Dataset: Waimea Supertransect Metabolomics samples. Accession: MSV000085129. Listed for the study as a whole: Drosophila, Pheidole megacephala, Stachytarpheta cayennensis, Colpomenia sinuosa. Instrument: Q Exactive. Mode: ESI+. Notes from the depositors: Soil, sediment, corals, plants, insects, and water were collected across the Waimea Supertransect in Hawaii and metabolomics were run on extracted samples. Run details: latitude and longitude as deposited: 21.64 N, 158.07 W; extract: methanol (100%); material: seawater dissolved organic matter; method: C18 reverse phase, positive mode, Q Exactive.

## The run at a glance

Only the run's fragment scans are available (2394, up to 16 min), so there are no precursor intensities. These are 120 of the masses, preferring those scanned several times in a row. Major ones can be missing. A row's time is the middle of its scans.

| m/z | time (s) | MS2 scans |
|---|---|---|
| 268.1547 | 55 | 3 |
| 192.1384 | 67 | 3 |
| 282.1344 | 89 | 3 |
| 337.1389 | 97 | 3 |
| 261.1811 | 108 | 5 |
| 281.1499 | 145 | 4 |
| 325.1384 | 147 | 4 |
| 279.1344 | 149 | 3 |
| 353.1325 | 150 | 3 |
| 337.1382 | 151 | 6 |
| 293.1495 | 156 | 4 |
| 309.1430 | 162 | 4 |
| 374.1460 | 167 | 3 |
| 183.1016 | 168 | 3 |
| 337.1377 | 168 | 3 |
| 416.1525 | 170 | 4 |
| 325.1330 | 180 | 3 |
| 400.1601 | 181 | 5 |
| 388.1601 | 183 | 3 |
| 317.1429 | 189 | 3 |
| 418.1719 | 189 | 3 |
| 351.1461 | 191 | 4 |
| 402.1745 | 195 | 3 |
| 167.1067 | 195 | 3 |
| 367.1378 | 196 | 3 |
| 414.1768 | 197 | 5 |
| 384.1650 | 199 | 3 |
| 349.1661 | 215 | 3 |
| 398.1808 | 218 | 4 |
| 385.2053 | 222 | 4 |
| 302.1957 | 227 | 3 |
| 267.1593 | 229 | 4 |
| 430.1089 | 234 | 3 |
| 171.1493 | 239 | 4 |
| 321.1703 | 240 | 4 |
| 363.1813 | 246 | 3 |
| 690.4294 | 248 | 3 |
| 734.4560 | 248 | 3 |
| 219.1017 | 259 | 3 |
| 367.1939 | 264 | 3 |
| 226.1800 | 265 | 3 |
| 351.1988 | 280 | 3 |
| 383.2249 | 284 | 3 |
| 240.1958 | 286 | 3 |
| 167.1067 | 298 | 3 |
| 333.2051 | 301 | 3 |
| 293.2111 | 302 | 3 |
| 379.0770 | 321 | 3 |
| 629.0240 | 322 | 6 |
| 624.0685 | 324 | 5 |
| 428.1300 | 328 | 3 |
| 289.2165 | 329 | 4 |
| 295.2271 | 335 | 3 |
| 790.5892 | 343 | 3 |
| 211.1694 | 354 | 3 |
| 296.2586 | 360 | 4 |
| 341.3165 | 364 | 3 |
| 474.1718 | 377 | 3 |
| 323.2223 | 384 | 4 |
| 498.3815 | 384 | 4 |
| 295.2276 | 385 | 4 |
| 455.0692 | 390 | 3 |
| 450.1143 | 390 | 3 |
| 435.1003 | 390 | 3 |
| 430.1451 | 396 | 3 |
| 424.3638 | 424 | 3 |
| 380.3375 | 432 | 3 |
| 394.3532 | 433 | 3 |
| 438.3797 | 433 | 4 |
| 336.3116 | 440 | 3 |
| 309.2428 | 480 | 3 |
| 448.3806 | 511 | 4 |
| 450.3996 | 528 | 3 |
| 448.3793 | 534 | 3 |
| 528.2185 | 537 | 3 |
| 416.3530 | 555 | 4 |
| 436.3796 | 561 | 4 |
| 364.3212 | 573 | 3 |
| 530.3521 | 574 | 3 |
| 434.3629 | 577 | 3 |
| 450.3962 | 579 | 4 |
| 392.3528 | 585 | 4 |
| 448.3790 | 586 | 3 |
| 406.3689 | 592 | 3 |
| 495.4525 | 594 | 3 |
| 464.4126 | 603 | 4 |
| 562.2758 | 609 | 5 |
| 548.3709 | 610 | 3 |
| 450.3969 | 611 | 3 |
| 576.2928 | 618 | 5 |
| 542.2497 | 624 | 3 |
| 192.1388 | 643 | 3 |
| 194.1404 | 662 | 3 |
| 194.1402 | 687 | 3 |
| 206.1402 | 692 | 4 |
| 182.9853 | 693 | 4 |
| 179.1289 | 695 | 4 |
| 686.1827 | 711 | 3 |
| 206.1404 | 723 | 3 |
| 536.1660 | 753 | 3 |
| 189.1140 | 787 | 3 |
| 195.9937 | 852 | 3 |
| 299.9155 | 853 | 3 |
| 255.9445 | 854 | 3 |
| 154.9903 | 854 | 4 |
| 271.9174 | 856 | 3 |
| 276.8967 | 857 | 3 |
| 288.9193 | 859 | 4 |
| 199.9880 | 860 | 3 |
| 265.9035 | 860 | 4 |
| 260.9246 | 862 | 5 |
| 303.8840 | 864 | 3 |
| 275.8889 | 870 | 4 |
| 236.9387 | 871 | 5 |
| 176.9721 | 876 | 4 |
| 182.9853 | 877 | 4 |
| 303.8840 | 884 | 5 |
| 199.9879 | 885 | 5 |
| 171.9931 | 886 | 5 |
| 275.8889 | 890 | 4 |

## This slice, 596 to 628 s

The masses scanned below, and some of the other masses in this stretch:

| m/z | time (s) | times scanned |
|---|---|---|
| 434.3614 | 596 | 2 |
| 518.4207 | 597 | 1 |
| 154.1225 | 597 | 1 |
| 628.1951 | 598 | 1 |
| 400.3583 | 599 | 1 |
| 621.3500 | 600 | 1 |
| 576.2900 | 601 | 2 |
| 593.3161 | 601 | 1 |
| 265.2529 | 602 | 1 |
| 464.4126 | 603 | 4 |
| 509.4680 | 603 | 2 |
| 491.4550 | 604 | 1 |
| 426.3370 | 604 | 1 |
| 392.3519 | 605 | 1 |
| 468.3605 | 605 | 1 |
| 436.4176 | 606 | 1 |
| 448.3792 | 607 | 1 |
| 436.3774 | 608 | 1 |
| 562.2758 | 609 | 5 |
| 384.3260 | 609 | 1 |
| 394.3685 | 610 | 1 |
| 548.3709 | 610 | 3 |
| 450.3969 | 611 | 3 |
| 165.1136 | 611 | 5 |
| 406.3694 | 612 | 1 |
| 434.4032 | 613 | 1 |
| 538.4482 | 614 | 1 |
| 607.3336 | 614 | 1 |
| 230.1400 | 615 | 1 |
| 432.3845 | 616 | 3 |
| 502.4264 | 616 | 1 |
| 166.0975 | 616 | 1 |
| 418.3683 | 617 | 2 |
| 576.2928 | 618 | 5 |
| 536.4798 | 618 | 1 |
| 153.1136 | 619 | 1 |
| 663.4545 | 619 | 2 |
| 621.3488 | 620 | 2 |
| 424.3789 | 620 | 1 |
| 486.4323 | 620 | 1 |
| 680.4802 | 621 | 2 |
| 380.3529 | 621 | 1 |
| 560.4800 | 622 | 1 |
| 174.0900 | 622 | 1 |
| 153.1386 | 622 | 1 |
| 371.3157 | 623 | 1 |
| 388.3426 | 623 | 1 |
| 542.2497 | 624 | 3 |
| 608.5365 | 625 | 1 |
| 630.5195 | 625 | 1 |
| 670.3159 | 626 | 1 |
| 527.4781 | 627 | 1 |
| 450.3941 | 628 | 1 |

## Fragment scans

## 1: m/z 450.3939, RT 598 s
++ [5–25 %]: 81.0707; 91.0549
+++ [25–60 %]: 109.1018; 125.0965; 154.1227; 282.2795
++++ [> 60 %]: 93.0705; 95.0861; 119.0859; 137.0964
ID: Ion formula C28H52NO3+; adduct and structure open.
Peaks: 81.0707 C6H9+ | 91.0549 C7H7+ | 93.0705 C7H9+ | 95.0861 C7H11+ | 109.1018 C8H13+ | 119.0859 C9H11+ | 125.0965 C8H13O+ | 137.0964 C9H13O+ | 154.1227 C9H16NO+ | 282.2795 C18H36NO+ (C10H16O2 lost)

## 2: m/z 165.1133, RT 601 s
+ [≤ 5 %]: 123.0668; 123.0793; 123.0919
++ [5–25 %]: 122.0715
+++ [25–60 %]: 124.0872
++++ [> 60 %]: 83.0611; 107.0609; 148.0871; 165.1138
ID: Ion formula C8H13N4+; adduct and structure open.
Peaks: 83.0611 C4H7N2+ (C4H6N2 lost) | 107.0609 C6H7N2+ (C2H6N2 lost) | 122.0715 C6H8N3+ (C2H5N lost) | 124.0872 C6H10N3+ (C2H3N lost) | 148.0871 C8H10N3+ (NH3 lost) | 165.1138 C8H13N4+ (precursor)

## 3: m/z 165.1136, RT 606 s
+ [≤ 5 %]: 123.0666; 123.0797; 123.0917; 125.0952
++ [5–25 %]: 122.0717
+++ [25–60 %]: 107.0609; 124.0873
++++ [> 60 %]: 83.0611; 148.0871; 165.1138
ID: Ion formula C8H13N4+; adduct and structure open.
Peaks: 83.0611 C4H7N2+ (C4H6N2 lost) | 107.0609 C6H7N2+ (C2H6N2 lost) | 122.0717 C6H8N3+ (C2H5N lost) | 123.0917 C7H11N2+ (CH2N2 lost) | 124.0873 C6H10N3+ (C2H3N lost) | 148.0871 C8H10N3+ (NH3 lost) | 165.1138 C8H13N4+ (precursor)

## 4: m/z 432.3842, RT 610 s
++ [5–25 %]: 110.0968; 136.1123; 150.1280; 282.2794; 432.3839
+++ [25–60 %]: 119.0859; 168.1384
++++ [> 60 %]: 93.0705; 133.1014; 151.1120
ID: Ion formula C28H50NO2+; adduct and structure open.
Peaks: 93.0705 C7H9+ | 110.0968 C7H12N+ | 119.0859 C9H11+ | 133.1014 C10H13+ | 136.1123 C9H14N+ | 150.1280 C10H16N+ | 151.1120 C10H15O+ | 168.1384 C10H18NO+ | 282.2794 C18H36NO+ (C10H14O lost) | 432.3839 C28H50NO2+ (precursor)

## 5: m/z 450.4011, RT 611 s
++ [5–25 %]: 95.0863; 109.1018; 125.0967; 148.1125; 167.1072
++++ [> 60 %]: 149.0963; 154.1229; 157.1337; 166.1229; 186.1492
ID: By mass alone: 148.1125 C10H14N+, 125.0967 C8H13O+, 109.1018 C8H13+, 95.0863 C7H11+. No confident formula. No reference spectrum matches.

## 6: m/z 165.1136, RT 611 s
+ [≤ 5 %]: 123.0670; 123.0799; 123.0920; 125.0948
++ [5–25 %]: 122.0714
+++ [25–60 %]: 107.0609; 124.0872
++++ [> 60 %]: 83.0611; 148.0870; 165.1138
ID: Ion formula C8H13N4+; adduct and structure open.
Peaks: 83.0611 C4H7N2+ (C4H6N2 lost) | 107.0609 C6H7N2+ (C2H6N2 lost) | 122.0714 C6H8N3+ (C2H5N lost) | 123.0920 C7H11N2+ (CH2N2 lost) | 124.0872 C6H10N3+ (C2H3N lost) | 148.0870 C8H10N3+ (NH3 lost) | 165.1138 C8H13N4+ (precursor)

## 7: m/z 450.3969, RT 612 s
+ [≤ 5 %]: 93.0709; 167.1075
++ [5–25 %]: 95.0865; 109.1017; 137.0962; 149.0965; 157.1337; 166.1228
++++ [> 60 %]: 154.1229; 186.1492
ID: Ion formula C28H52NO3+; adduct and structure open.
Peaks: 93.0709 C7H9+ | 95.0865 C7H11+ | 109.1017 C8H13+ | 137.0962 C9H13O+ | 149.0965 C10H13O+ | 154.1229 C9H16NO+ | 166.1228 C10H16NO+ | 167.1075 C10H15O2+ | 186.1492 C10H20NO2+

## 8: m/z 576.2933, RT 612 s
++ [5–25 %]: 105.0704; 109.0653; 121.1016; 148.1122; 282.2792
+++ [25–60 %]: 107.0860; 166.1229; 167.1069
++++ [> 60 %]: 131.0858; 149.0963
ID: Formula candidates: C27H47NO10P+, score 0.72. If right, neutral C27H46NO10P, [M+H]+. Assuming C27H47NO10P+: fragments: 282.2792 C18H36NO+, 167.1069 C10H15O2+, 166.1229 C10H16NO+, 149.0963 C10H13O+, 148.1122 C10H14N+, 131.0858 C10H11+, 121.1016 C9H13+, 109.0653 C7H9O+, 107.0860 C8H11+, 105.0704 C8H9+. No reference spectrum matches.

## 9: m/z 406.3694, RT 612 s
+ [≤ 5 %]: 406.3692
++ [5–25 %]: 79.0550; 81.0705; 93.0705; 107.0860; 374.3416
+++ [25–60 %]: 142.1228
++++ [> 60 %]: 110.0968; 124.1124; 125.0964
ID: Ion C26H48NO2+, likely [M+H]+ of C26H47NO2; structure open.
Peaks: 79.0550 C6H7+ | 81.0705 C6H9+ | 93.0705 C7H9+ | 107.0860 C8H11+ | 110.0968 C7H12N+ | 124.1124 C8H14N+ | 125.0964 C8H13O+ | 142.1228 C8H16NO+ | 406.3692 C26H48NO2+ (precursor)

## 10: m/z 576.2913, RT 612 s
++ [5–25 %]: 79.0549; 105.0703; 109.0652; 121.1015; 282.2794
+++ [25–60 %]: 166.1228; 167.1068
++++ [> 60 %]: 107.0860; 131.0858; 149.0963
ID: By mass alone: 131.0858 C10H11+, 121.1015 C9H13+, 109.0652 C7H9O+, 107.0860 C8H11+, 105.0703 C8H9+, 79.0549 C6H7+. Formula candidates: C29H42N3O9+, score 0.18; C27H47NO10P+, score 0.10. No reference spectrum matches.

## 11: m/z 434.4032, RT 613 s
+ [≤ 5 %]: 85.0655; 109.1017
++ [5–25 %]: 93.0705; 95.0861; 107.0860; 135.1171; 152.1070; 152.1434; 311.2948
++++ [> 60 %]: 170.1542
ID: By mass alone: 152.1434 C10H18N+, 135.1171 C10H15+, 107.0860 C8H11+, 95.0861 C7H11+, 93.0705 C7H9+. No confident formula. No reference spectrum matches.

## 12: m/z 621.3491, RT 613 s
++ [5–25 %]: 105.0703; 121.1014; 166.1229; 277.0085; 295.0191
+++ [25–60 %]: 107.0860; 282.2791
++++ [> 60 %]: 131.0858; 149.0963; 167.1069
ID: By mass alone: 131.0858 C10H11+, 121.1014 C9H13+, 107.0860 C8H11+, 105.0703 C8H9+. No confident formula. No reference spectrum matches.

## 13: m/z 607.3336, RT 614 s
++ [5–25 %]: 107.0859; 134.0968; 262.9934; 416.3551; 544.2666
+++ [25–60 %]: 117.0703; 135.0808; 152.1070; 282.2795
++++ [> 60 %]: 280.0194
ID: By mass alone: 135.0808 C9H11O+, 134.0968 C9H12N+, 117.0703 C9H9+, 107.0859 C8H11+. No confident formula. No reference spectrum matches.

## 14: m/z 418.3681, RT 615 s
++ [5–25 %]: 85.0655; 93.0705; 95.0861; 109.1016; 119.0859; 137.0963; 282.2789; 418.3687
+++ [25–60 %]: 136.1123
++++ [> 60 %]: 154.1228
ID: Best ion formula, uncertain: C27H48NO2+.
Peaks: 85.0655 C5H9O+ | 93.0705 C7H9+ | 95.0861 C7H11+ | 109.1016 C8H13+ | 119.0859 C9H11+ | 136.1123 C9H14N+ | 137.0963 C9H13O+ | 154.1228 C9H16NO+ | 418.3687 C27H48NO2+ (precursor)

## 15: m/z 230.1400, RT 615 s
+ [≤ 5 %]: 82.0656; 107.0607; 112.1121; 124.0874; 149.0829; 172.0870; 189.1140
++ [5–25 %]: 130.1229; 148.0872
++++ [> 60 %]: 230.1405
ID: Ion formula C12H16N5+; adduct and structure open. Likely class: Diazines. A better scan would help confirm this.
Peaks: 82.0656 C5H8N+ (C7H8N4 lost) | 107.0607 C6H7N2+ (C6H9N3 lost) | 124.0874 C6H10N3+ (C6H6N2 lost) | 148.0872 C8H10N3+ (C4H6N2 lost) | 149.0829 C7H9N4+ (C5H7N lost) | 172.0870 C10H10N3+ (C2H6N2 lost) | 189.1140 C10H13N4+ (C2H3N lost) | 230.1405 C12H16N5+ (precursor)

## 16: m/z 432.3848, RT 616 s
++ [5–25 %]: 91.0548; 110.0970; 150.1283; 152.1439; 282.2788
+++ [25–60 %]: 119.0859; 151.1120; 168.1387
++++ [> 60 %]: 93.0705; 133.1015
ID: Best ion formula, uncertain: C28H50NO2+. A better scan would help confirm this.
Peaks: 91.0548 C7H7+ | 93.0705 C7H9+ | 110.0970 C7H12N+ | 119.0859 C9H11+ | 133.1015 C10H13+ | 150.1283 C10H16N+ | 151.1120 C10H15O+ | 152.1439 C10H18N+ | 168.1387 C10H18NO+

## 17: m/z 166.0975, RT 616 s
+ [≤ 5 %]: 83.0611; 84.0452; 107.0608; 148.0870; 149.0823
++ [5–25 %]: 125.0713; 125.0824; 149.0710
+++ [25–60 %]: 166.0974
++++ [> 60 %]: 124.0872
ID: Ion C8H12N3O+, likely [M+H]+ of C8H11N3O; structure open.
Peaks: 83.0611 C4H7N2+ (C4H5NO lost) | 124.0872 C6H10N3+ (C2H2O lost) | 125.0713 C6H9N2O+ (C2H3N lost) | 149.0710 C8H9N2O+ (NH3 lost) | 166.0974 C8H12N3O+ (precursor)
Structure candidates for C8H11N3O [M+H]+, most likely first: N-(2,5-dimethylpyrimidin-4-yl)acetamide, CC(=O)Nc1nc(C)ncc1C (in silico) (0.09) | CC(=O)Nc1cnc(C)nc1C (in silico) (0.04) | CC(=O)Nc1nc(C)cnc1C (in silico) (0.04) | none of these (0.83)

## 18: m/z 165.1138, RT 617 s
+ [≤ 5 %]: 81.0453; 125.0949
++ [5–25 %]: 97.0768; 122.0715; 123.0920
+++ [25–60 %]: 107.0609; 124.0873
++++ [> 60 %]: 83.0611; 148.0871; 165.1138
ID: Ion formula C8H13N4+; adduct and structure open.
Peaks: 81.0453 C4H5N2+ (C4H8N2 lost) | 83.0611 C4H7N2+ (C4H6N2 lost) | 97.0768 C5H9N2+ (C3H4N2 lost) | 107.0609 C6H7N2+ (C2H6N2 lost) | 122.0715 C6H8N3+ (C2H5N lost) | 123.0920 C7H11N2+ (CH2N2 lost) | 124.0873 C6H10N3+ (C2H3N lost) | 148.0871 C8H10N3+ (NH3 lost) | 165.1138 C8H13N4+ (precursor)

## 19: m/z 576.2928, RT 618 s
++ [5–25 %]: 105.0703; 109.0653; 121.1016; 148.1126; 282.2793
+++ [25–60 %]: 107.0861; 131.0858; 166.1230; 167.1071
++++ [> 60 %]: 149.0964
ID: By mass alone: 148.1126 C10H14N+, 131.0858 C10H11+, 121.1016 C9H13+, 109.0653 C7H9O+, 107.0861 C8H11+, 105.0703 C8H9+. Formula candidates: C27H47NO10P+, score 0.30; C29H42N3O9+, score 0.16. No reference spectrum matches.

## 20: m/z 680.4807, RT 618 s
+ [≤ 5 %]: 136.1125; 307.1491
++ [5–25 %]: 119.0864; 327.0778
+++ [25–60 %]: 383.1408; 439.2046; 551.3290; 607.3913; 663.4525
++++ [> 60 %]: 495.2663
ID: Likely Tris(2,4-di-tert-butylphenyl)phosphate, CC(C)(C)c1ccc(OP(=O)(Oc2ccc(C(C)(C)C)cc2C(C)(C)C)Oc2ccc(C(C)(C)C)cc2C(C)(C)C)c(C(C)(C)C)c1 (C42H63O4P, [M+NH4]+).
Peaks: 119.0864 C9H11+ | 383.1408 C22H24O4P+ | 439.2046 C26H32O4P+ | 495.2663 C30H40O4P+ (C12H27N lost) | 551.3290 C34H48O4P+ (C8H19N lost) | 607.3913 C38H56O4P+ (C4H11N lost)
Structure candidates for C42H63O4P [M+NH4]+, most likely first: Tris(2,4-di-tert-butylphenyl)phosphate, CC(C)(C)c1ccc(OP(=O)(Oc2ccc(C(C)(C)C)cc2C(C)(C)C)Oc2ccc(C(C)(C)C)cc2C(C)(C)C)c(C(C)(C)C)c1 (0.83) | none of these (0.17)

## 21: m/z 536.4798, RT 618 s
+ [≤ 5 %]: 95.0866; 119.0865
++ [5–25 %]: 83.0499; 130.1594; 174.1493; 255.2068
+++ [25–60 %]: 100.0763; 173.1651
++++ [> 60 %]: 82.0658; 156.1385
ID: By mass alone: 130.1594 C8H20N+, 100.0763 C5H10NO+, 83.0499 C5H7O+, 82.0658 C5H8N+. Formula candidates: C32H62N3O3+, score 0.32. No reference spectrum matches.

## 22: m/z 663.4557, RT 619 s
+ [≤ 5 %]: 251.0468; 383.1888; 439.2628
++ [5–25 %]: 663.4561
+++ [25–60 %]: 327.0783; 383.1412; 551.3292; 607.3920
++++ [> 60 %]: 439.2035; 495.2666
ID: Comes out with scan 20, and together they fit one molecule, C42H63O4P, as [M+NH4]+ there and [M+H]+ here. Likely Tris(2,4-di-tert-butylphenyl)phosphate, CC(C)(C)c1ccc(OP(=O)(Oc2ccc(C(C)(C)C)cc2C(C)(C)C)Oc2ccc(C(C)(C)C)cc2C(C)(C)C)c(C(C)(C)C)c1 (C42H63O4P, [M+H]+). Likely class: Organic phosphoric acids and derivatives.
Peaks: 327.0783 C18H16O4P+ | 383.1412 C22H24O4P+ | 439.2035 C26H32O4P+ | 495.2666 C30H40O4P+ (C12H24 lost) | 551.3292 C34H48O4P+ (C8H16 lost) | 607.3920 C38H56O4P+ (C4H8 lost) | 663.4561 C42H64O4P+ (precursor)
Structure candidates for C42H63O4P [M+H]+, most likely first: Tris(2,4-di-tert-butylphenyl)phosphate, CC(C)(C)c1ccc(OP(=O)(Oc2ccc(C(C)(C)C)cc2C(C)(C)C)Oc2ccc(C(C)(C)C)cc2C(C)(C)C)c(C(C)(C)C)c1 (0.76) | tris(3,5-ditert-butylphenyl) phosphate, CC(C)(C)c1cc(OP(=O)(Oc2cc(C(C)(C)C)cc(C(C)(C)C)c2)Oc2cc(C(C)(C)C)cc(C(C)(C)C)c2)cc(C(C)(C)C)c1 (0.04) | none of these (0.20)

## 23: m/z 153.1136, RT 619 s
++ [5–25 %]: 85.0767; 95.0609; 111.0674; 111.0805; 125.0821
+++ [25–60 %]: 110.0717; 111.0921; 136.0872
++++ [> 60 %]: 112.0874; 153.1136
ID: Ion formula C7H13N4+; adduct and structure open.
Peaks: 85.0767 C4H9N2+ (C3H4N2 lost) | 95.0609 C5H7N2+ (C2H6N2 lost) | 110.0717 C5H8N3+ (C2H5N lost) | 111.0674 C4H7N4+ (C3H6 lost) | 111.0921 C6H11N2+ (CH2N2 lost) | 112.0874 C5H10N3+ (C2H3N lost) | 125.0821 C5H9N4+ (C2H4 lost) | 136.0872 C7H10N3+ (NH3 lost) | 153.1136 C7H13N4+ (precursor)

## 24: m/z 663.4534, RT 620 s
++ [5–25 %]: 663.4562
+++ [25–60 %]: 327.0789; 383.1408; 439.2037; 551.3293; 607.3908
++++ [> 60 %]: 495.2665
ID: Comes out with scan 20, and the two masses fit one molecule, C42H63O4P, as [M+NH4]+ there and [M+H]+ here. [M+H]+, C42H63O4P, CC(C)(C)c1cc(C(C)(C)C)ccc1OP(=O)(Oc1ccc(C(C)(C)C)cc1C(C)(C)C)Oc1ccc(C(C)(C)C)cc1C(C)(C)C, Tris(2,4-di-tert-butylphenyl)phosphate [level 2].
Peaks: 383.1408 C22H24O4P+ | 439.2037 C26H32O4P+ | 495.2665 C30H40O4P+ (C12H24 lost) | 551.3293 C34H48O4P+ (C8H16 lost) | 663.4562 C42H64O4P+ (precursor)

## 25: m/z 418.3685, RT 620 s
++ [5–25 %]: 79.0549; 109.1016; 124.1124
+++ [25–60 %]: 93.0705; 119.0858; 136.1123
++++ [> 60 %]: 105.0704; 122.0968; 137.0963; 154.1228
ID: Ion formula C27H48NO2+; adduct and structure open.
Peaks: 79.0549 C6H7+ | 93.0705 C7H9+ | 105.0704 C8H9+ | 109.1016 C8H13+ | 119.0858 C9H11+ | 122.0968 C8H12N+ | 124.1124 C8H14N+ | 136.1123 C9H14N+ | 137.0963 C9H13O+ | 154.1228 C9H16NO+

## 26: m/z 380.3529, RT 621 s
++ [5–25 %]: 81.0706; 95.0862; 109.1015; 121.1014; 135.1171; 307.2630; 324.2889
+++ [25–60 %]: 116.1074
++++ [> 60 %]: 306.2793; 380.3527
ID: Best ion formula, uncertain: C24H46NO2+.
Peaks: 81.0706 C6H9+ | 95.0862 C7H11+ | 109.1015 C8H13+ | 116.1074 C6H14NO+ | 121.1014 C9H13+ | 135.1171 C10H15+ | 306.2793 C20H36NO+ (C4H10O lost) | 380.3527 C24H46NO2+ (precursor)

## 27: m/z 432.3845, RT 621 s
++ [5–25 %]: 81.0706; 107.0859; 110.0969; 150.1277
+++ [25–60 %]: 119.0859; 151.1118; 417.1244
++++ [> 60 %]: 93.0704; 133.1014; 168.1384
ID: Ion C28H50NO2+, likely [M+H]+ of C28H49NO2; structure open.
Peaks: 81.0706 C6H9+ | 93.0704 C7H9+ | 107.0859 C8H11+ | 110.0969 C7H12N+ | 119.0859 C9H11+ | 133.1014 C10H13+ | 150.1277 C10H16N+ | 151.1118 C10H15O+ | 168.1384 C10H18NO+

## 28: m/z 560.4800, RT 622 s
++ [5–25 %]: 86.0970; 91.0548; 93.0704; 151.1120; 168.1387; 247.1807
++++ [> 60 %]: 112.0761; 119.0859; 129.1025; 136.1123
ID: By mass alone: 136.1123 C9H14N+, 129.1025 C6H13N2O+, 119.0859 C9H11+, 112.0761 C6H10NO+, 93.0704 C7H9+, 91.0548 C7H7+, 86.0970 C5H12N+. Formula candidates: C34H62N3O3+, score 0.24. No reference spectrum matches.

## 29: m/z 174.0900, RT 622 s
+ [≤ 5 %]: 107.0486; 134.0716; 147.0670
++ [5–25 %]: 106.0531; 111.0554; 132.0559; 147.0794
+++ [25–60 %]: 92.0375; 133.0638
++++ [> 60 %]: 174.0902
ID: Precursor loses HCN to 147.0794. By mass alone: 147.0670 C7H7N4+, 134.0716 C7H8N3+, 132.0559 C7H6N3+. No confident formula. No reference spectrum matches.

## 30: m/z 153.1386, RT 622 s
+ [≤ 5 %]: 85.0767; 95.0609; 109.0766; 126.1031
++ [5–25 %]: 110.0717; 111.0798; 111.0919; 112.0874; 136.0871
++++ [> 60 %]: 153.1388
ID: Ion formula C9H17N2+; adduct and structure open. A better scan would help confirm this.

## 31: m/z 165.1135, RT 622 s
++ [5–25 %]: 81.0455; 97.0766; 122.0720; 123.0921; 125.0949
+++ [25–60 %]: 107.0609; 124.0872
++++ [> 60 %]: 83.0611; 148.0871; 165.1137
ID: Ion formula C8H13N4+; adduct and structure open.
Peaks: 81.0455 C4H5N2+ (C4H8N2 lost) | 83.0611 C4H7N2+ (C4H6N2 lost) | 97.0766 C5H9N2+ (C3H4N2 lost) | 107.0609 C6H7N2+ (C2H6N2 lost) | 122.0720 C6H8N3+ (C2H5N lost) | 123.0921 C7H11N2+ (CH2N2 lost) | 124.0872 C6H10N3+ (C2H3N lost) | 148.0871 C8H10N3+ (NH3 lost) | 165.1137 C8H13N4+ (precursor)

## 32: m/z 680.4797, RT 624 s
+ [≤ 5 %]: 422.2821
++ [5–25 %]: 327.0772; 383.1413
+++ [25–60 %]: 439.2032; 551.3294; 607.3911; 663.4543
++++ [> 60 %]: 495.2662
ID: Likely Tris(2,4-di-tert-butylphenyl)phosphate, CC(C)(C)c1ccc(OP(=O)(Oc2ccc(C(C)(C)C)cc2C(C)(C)C)Oc2ccc(C(C)(C)C)cc2C(C)(C)C)c(C(C)(C)C)c1 (C42H63O4P, [M+NH4]+). Likely class: Organic phosphoric acids and derivatives.
Peaks: 383.1413 C22H24O4P+ | 495.2662 C30H40O4P+ (C12H27N lost) | 551.3294 C34H48O4P+ (C8H19N lost) | 607.3911 C38H56O4P+ (C4H11N lost) | 663.4543 C42H64O4P+ (NH3 lost)
Structure candidates for C42H63O4P [M+NH4]+, most likely first: Tris(2,4-di-tert-butylphenyl)phosphate, CC(C)(C)c1ccc(OP(=O)(Oc2ccc(C(C)(C)C)cc2C(C)(C)C)Oc2ccc(C(C)(C)C)cc2C(C)(C)C)c(C(C)(C)C)c1 (0.84) | none of these (0.16)

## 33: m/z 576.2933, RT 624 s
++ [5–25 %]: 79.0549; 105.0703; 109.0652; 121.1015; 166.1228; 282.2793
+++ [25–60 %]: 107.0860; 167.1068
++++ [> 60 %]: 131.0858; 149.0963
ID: Formula candidates: C27H47NO10P+, score 0.63. If right, neutral C27H46NO10P, [M+H]+. Assuming C27H47NO10P+: peaks explained: 282.2793 C18H36NO+, 167.1068 C10H15O2+, 166.1228 C10H16NO+, 149.0963 C10H13O+, 131.0858 C10H11+, 121.1015 C9H13+, 109.0652 C7H9O+, 107.0860 C8H11+, 105.0703 C8H9+, 79.0549 C6H7+. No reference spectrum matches.

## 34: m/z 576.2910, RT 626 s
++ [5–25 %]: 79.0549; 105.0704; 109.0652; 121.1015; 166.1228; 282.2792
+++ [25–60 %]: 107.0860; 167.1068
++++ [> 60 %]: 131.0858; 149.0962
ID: By mass alone: 131.0858 C10H11+, 121.1015 C9H13+, 109.0652 C7H9O+, 107.0860 C8H11+, 105.0704 C8H9+, 79.0549 C6H7+. No confident formula. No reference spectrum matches.

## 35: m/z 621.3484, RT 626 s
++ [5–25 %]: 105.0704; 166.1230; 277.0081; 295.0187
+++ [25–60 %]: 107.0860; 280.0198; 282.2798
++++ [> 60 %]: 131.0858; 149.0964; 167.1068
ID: By mass alone: 131.0858 C10H11+, 107.0860 C8H11+, 105.0704 C8H9+. No confident formula. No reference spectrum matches.

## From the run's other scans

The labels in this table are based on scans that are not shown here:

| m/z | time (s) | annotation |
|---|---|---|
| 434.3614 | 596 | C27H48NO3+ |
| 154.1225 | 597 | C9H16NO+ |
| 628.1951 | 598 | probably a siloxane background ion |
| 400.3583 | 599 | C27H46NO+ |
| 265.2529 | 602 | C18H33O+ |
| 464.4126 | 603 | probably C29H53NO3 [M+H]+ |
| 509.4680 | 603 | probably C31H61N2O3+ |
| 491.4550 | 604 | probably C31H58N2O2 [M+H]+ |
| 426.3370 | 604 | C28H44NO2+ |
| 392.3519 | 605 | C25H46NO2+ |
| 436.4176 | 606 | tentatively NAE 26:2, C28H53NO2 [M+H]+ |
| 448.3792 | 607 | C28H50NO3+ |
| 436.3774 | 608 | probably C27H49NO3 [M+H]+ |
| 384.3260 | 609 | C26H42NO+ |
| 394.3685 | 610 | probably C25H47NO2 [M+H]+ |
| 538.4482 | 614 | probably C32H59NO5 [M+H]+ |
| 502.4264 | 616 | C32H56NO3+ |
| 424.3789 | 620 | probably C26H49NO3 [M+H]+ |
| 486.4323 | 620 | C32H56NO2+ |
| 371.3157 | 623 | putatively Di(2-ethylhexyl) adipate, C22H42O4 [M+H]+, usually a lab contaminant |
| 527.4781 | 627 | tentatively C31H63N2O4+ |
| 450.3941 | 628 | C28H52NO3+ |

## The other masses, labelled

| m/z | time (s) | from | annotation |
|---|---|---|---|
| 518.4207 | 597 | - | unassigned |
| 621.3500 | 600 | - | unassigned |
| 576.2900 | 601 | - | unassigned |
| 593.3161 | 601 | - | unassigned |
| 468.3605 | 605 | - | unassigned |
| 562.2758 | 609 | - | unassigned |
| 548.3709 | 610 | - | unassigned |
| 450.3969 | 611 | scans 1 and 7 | C28H52NO3+ |
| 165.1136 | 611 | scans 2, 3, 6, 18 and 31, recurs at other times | C8H13N4+ (perhaps background, or a peak's tail) |
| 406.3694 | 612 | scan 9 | probably C26H47NO2 [M+H]+ |
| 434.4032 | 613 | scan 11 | unassigned |
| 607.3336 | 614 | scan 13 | unassigned |
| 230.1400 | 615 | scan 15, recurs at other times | probably C12H16N5+ (perhaps background, or a peak's tail) |
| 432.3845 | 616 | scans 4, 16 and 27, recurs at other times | probably C28H49NO2 [M+H]+ (perhaps background, or a peak's tail) |
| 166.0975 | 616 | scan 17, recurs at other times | probably C8H11N3O [M+H]+ (perhaps background, or a peak's tail) |
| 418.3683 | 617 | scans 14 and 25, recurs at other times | tentatively C27H48NO2+ (perhaps background, or a peak's tail) |
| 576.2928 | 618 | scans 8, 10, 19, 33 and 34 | unassigned |
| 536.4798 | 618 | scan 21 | unassigned |
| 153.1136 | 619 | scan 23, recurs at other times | C7H13N4+ (perhaps background, or a peak's tail) |
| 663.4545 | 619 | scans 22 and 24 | likely Tris(2,4-di-tert-butylphenyl)phosphate, C42H63O4P [M+H]+, usually a lab contaminant |
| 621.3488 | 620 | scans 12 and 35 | unassigned |
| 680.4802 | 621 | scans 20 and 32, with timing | probably [M+NH4]+ of the molecule that gives 663.4545 (likely Tris(2,4-di-tert-butylphenyl)phosphate), usually a lab contaminant |
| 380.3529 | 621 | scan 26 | tentatively C24H46NO2+ |
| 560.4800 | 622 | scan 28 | unassigned |
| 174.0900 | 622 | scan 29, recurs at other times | unassigned (perhaps background, or a peak's tail) |
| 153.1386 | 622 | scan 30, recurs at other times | probably C9H17N2+ (perhaps background, or a peak's tail) |
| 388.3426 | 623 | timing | probably [M+NH4]+ of the molecule that gives 371.3157 (putatively Di(2-ethylhexyl) adipate), usually a lab contaminant |
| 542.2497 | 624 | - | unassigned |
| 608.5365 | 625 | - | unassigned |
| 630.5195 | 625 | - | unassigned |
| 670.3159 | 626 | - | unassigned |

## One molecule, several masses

- At 619 s, 2 masses probably come from one molecule, likely Tris(2,4-di-tert-butylphenyl)phosphate (C42H63O4P), usually a lab contaminant: 663.4545 [M+H]+ and 680.4802 [M+NH4]+.
- At 623 s, 2 masses probably come from one molecule, putatively Di(2-ethylhexyl) adipate (C22H42O4), usually a lab contaminant: 371.3157 [M+H]+ and 388.3426 [M+NH4]+.